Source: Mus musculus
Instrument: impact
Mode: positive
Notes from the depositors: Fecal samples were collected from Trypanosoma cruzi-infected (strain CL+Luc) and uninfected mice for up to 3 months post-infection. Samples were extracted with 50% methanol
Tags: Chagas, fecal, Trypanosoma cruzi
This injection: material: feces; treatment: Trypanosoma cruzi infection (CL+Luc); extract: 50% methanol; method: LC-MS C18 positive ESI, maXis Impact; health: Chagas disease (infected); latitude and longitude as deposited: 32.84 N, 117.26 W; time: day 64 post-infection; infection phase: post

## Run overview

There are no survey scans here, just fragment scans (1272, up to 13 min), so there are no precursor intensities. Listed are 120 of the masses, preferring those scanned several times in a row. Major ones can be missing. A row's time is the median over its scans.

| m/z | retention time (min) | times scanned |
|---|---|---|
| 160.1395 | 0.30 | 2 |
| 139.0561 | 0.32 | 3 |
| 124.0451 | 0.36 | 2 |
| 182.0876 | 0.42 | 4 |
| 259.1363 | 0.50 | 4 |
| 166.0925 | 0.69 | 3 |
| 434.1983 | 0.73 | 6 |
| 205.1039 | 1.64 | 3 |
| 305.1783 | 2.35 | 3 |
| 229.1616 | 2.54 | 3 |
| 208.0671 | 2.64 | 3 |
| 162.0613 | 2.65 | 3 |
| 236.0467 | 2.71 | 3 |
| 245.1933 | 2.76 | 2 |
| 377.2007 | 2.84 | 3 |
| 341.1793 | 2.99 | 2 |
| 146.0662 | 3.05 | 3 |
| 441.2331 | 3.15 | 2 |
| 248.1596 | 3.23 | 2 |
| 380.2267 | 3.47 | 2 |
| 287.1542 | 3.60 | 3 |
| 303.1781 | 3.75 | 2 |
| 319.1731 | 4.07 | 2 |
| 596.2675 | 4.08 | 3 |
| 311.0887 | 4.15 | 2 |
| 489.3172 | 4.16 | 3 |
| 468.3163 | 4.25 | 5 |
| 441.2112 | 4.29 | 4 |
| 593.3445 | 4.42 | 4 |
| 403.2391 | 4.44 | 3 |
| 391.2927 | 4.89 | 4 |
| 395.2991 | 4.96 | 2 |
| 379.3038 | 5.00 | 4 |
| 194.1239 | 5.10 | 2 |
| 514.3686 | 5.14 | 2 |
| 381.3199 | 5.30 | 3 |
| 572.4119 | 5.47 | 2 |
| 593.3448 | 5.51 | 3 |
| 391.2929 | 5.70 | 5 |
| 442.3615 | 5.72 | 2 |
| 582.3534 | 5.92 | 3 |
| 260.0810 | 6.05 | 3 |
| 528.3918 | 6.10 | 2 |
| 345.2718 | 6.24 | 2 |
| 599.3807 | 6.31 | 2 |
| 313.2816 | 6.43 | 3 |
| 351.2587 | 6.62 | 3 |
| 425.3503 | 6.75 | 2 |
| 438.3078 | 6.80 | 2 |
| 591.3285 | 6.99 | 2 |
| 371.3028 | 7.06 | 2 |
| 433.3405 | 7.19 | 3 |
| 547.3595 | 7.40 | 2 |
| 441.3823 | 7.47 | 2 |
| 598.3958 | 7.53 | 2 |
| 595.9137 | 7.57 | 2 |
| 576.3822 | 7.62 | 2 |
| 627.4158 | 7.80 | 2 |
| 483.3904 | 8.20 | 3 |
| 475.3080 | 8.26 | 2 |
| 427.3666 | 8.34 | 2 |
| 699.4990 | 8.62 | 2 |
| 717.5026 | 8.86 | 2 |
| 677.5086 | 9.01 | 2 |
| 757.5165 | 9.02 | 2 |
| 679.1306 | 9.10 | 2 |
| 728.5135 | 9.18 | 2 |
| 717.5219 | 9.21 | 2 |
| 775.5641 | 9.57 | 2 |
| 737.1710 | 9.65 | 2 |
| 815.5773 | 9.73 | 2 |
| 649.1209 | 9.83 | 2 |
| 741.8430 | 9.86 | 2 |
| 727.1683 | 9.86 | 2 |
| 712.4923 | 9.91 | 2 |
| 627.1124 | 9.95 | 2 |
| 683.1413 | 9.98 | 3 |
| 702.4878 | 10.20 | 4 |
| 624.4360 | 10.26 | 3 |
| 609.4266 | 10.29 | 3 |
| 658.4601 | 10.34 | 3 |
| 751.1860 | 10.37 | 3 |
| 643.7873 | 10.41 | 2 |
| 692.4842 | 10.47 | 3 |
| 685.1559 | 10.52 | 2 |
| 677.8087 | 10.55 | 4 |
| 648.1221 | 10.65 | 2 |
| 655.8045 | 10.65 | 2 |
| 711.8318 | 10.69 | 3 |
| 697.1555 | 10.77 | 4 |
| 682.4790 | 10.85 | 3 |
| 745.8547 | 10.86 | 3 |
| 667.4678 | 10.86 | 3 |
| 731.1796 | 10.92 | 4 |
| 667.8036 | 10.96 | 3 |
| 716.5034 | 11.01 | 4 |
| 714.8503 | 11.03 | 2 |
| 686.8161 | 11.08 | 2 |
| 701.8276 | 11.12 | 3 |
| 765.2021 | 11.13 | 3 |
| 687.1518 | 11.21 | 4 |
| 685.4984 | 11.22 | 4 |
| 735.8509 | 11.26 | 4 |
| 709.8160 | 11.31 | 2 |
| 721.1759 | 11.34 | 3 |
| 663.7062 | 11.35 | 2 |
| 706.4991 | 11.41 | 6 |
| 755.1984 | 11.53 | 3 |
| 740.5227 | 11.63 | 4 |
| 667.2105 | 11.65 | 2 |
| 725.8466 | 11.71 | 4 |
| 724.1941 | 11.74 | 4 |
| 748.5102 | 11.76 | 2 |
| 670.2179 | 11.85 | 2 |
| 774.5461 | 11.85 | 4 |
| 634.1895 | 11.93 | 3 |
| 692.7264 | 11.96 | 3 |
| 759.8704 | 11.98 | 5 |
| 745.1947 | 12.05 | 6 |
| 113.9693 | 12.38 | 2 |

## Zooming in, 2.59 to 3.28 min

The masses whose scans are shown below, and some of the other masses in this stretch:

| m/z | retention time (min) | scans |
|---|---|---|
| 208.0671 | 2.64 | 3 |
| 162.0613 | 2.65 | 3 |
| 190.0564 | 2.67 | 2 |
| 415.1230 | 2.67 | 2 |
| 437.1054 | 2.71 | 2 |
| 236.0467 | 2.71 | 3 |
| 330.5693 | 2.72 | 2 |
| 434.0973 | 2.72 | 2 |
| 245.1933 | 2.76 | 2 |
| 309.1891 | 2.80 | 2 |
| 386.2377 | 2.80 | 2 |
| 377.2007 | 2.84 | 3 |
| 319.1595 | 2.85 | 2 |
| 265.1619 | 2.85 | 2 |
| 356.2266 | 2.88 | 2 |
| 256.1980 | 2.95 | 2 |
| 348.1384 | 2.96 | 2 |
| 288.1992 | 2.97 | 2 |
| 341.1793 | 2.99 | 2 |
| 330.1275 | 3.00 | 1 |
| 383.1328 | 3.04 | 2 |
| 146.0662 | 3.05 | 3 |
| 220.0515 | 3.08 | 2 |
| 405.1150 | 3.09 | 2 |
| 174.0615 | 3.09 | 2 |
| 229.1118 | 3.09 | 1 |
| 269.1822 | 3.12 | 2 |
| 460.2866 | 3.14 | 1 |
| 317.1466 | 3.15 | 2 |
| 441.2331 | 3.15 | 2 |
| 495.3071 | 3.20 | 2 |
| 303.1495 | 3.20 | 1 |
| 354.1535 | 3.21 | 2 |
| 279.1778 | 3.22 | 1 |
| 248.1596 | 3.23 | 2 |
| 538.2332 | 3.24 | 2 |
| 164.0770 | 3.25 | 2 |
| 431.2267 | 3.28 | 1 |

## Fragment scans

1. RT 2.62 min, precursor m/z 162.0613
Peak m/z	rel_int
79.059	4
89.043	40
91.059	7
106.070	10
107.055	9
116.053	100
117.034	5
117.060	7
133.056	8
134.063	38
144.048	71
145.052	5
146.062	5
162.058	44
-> Ion C6H12NO2S+, likely [M+H]+ of C6H11NO2S; structure open. Confidence 0.83.
Peak assignments:
- 89.043 C4H9S+ loss of C2H3NO2
- 91.059 C4H11S+ loss of C2HNO2
- 106.070 C4H12NS+ loss of C2O2
- 116.053 C5H10NS+ loss of CH2O2
- 134.063 C5H12NOS+ loss of CO
- 144.048 C6H10NOS+ loss of H2O
- 162.058 C6H12NO2S+ (precursor)

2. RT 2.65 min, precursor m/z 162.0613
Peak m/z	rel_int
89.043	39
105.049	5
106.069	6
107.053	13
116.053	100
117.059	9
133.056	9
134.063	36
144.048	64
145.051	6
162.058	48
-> Ion C6H12NO2S+, likely [M+H]+ of C6H11NO2S; structure open. Confidence 0.83.
Peak assignments:
- 89.043 C4H9S+ loss of C2H3NO2
- 106.069 C4H12NS+ loss of C2O2
- 107.053 C4H11OS+ loss of C2HNO
- 116.053 C5H10NS+ loss of CH2O2
- 134.063 C5H12NOS+ loss of CO
- 144.048 C6H10NOS+ loss of H2O
- 162.058 C6H12NO2S+ (precursor)

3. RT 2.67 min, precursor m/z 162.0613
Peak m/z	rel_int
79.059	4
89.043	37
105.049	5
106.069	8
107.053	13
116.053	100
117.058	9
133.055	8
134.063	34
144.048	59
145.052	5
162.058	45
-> Ion C6H12NO2S+, likely [M+H]+ of C6H11NO2S; structure open. Confidence 0.83.
Peak assignments:
- 89.043 C4H9S+ loss of C2H3NO2
- 106.069 C4H12NS+ loss of C2O2
- 107.053 C4H11OS+ loss of C2HNO
- 116.053 C5H10NS+ loss of CH2O2
- 134.063 C5H12NOS+ loss of CO
- 144.048 C6H10NOS+ loss of H2O
- 162.058 C6H12NO2S+ (precursor)

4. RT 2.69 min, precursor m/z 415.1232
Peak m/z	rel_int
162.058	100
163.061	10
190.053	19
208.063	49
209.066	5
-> Formula candidates: C14H27N2O8S2+, score 0.09.

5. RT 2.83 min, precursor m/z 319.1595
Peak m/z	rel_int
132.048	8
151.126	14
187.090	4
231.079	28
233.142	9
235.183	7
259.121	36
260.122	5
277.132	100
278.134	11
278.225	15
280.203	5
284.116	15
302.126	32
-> Likely metal adduct ion. Confidence 0.55.

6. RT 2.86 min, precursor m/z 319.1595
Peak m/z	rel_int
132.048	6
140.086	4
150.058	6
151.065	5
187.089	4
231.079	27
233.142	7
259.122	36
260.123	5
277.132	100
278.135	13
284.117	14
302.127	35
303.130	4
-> Likely metal adduct ion. Confidence 0.55.

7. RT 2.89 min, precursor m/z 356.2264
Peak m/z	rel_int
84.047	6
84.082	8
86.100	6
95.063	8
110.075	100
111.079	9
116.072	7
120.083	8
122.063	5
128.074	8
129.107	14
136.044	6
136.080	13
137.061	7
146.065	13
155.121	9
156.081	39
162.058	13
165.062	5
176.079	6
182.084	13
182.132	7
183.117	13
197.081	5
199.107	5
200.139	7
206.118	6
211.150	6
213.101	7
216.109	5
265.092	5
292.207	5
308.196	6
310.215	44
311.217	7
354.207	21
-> Unassigned.

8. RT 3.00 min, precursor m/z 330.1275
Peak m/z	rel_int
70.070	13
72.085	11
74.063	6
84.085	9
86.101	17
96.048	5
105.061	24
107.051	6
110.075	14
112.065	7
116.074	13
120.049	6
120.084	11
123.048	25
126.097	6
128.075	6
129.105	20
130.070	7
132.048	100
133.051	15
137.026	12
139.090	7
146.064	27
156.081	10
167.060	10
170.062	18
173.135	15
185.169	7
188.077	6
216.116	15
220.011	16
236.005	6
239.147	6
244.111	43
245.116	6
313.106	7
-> Formula candidates: C17H20N3O2S+, score 0.32.

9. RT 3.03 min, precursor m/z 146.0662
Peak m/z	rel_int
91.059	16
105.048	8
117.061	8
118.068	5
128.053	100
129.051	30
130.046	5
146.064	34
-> Ion C6H12NOS+, likely [M+H]+ of C6H11NOS; structure open. Confidence 0.88.
Peak assignments:
- 91.059 C4H11S+ loss of C2HNO
- 118.068 C5H12NS+ loss of CO
- 128.053 C6H10NS+ loss of H2O
- 146.064 C6H12NOS+ (precursor)

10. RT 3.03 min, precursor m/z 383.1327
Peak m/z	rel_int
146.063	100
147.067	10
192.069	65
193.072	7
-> Best ion formula, uncertain: C14H27N2O6S2+. Confidence 0.71. Likely class: Carboxylic acids and derivatives.
Peak assignments:
- 146.063 C6H12NOS+
- 192.069 C7H14NO3S+

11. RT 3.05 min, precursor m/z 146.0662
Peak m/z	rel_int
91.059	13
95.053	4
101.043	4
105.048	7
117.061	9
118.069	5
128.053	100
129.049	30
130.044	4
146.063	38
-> Ion C6H12NOS+, likely [M+H]+ of C6H11NOS; structure open. Confidence 0.88.
Peak assignments:
- 91.059 C4H11S+ loss of C2HNO
- 101.043 C5H9S+ loss of CH3NO
- 118.069 C5H12NS+ loss of CO
- 128.053 C6H10NS+ loss of H2O
- 146.063 C6H12NOS+ (precursor)

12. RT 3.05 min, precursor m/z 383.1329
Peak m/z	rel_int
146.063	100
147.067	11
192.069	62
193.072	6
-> Best ion formula, uncertain: C14H27N2O6S2+. Confidence 0.71. Likely class: Carboxylic acids and derivatives.
Peak assignments:
- 146.063 C6H12NOS+

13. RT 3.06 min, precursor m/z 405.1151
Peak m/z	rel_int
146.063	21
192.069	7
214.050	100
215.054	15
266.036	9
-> Ion C14H26N2NaO6S2+, likely [2M+Na]+ of C7H13NO3S; structure open. This ion alone may not settle the call. Confidence 0.78.
Peak assignments:
- 146.063 C6H12NOS+
- 192.069 C7H14NO3S+

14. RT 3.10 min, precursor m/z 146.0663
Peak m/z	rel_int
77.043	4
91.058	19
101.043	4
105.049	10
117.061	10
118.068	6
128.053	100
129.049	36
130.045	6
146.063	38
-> Ion C6H12NOS+, likely [M+H]+ of C6H11NOS; structure open. Confidence 0.88.
Peak assignments:
- 77.043 C3H9S+ loss of C3H3NO
- 91.058 C4H11S+ loss of C2HNO
- 101.043 C5H9S+ loss of CH3NO
- 118.068 C5H12NS+ loss of CO
- 128.053 C6H10NS+ loss of H2O
- 146.063 C6H12NOS+ (precursor)

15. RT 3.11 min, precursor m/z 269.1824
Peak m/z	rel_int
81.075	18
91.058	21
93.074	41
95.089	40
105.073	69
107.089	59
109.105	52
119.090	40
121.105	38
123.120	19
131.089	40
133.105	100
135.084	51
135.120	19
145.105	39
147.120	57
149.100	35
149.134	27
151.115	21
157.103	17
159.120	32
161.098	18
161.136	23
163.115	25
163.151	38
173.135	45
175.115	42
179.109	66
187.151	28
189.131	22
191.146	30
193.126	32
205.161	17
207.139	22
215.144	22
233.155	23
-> Unknown.

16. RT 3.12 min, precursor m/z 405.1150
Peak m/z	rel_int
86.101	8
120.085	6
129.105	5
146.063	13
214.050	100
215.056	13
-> Ion C14H26N2NaO6S2+, likely [2M+Na]+ of C7H13NO3S; structure open. Confidence 0.82. Likely class: Carboxylic acids and derivatives. This ion alone may not settle the call.
Peak assignments:
- 120.085 C5H14NS+
- 146.063 C6H12NOS+

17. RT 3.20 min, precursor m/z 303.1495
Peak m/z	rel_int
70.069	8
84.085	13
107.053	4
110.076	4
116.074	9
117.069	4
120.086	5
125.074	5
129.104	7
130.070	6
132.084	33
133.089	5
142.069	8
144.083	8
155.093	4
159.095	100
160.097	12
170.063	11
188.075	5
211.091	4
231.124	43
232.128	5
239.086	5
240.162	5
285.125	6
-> Formula candidates: C12H23N4O3S+, score 0.08.

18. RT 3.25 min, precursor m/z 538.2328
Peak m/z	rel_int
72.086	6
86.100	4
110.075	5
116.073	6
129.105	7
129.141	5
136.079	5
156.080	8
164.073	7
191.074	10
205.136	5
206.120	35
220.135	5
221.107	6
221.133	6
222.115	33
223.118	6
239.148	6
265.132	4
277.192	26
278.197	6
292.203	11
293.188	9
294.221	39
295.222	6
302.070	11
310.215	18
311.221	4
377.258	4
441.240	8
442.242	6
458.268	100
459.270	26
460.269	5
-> Neutral losses: HPO3 to 458.268.

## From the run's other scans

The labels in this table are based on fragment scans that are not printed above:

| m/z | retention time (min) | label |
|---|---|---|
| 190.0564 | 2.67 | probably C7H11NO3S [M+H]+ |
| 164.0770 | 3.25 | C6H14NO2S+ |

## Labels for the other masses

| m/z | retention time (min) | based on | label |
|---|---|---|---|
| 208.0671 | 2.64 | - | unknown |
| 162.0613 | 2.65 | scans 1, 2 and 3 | probably C6H11NO2S [M+H]+ |
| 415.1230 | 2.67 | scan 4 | unknown |
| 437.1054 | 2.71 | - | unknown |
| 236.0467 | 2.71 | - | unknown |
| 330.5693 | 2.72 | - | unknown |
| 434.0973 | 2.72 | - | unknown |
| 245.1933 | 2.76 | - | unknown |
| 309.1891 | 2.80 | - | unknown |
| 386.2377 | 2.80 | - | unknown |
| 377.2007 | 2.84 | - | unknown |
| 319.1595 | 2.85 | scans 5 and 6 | probably a metal adduct ion |
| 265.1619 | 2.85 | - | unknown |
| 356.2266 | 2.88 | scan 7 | unknown |
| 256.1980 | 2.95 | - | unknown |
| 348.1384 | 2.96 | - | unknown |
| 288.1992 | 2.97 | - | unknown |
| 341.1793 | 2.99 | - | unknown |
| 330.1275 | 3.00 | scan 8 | unknown |
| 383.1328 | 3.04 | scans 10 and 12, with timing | probably [2M+H]+ of the molecule that gives 405.1150 (C7H13NO3S) |
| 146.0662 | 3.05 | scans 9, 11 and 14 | probably C6H11NOS [M+H]+ |
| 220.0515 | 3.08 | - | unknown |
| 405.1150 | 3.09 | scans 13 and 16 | probably C7H13NO3S [2M+Na]+ |
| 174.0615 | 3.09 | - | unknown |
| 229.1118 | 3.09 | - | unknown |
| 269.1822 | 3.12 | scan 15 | unknown |
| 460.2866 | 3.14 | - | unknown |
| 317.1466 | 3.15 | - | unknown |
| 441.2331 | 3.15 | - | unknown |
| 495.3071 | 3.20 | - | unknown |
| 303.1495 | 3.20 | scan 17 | unknown |
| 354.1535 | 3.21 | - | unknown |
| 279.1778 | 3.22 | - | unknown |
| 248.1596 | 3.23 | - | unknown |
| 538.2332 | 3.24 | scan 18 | unknown |
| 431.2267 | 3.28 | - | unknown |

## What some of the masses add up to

- At 3.09 min, 2 masses probably come from one molecule, C7H13NO3S: 405.1150 [2M+Na]+ and 383.1328 [2M+H]+.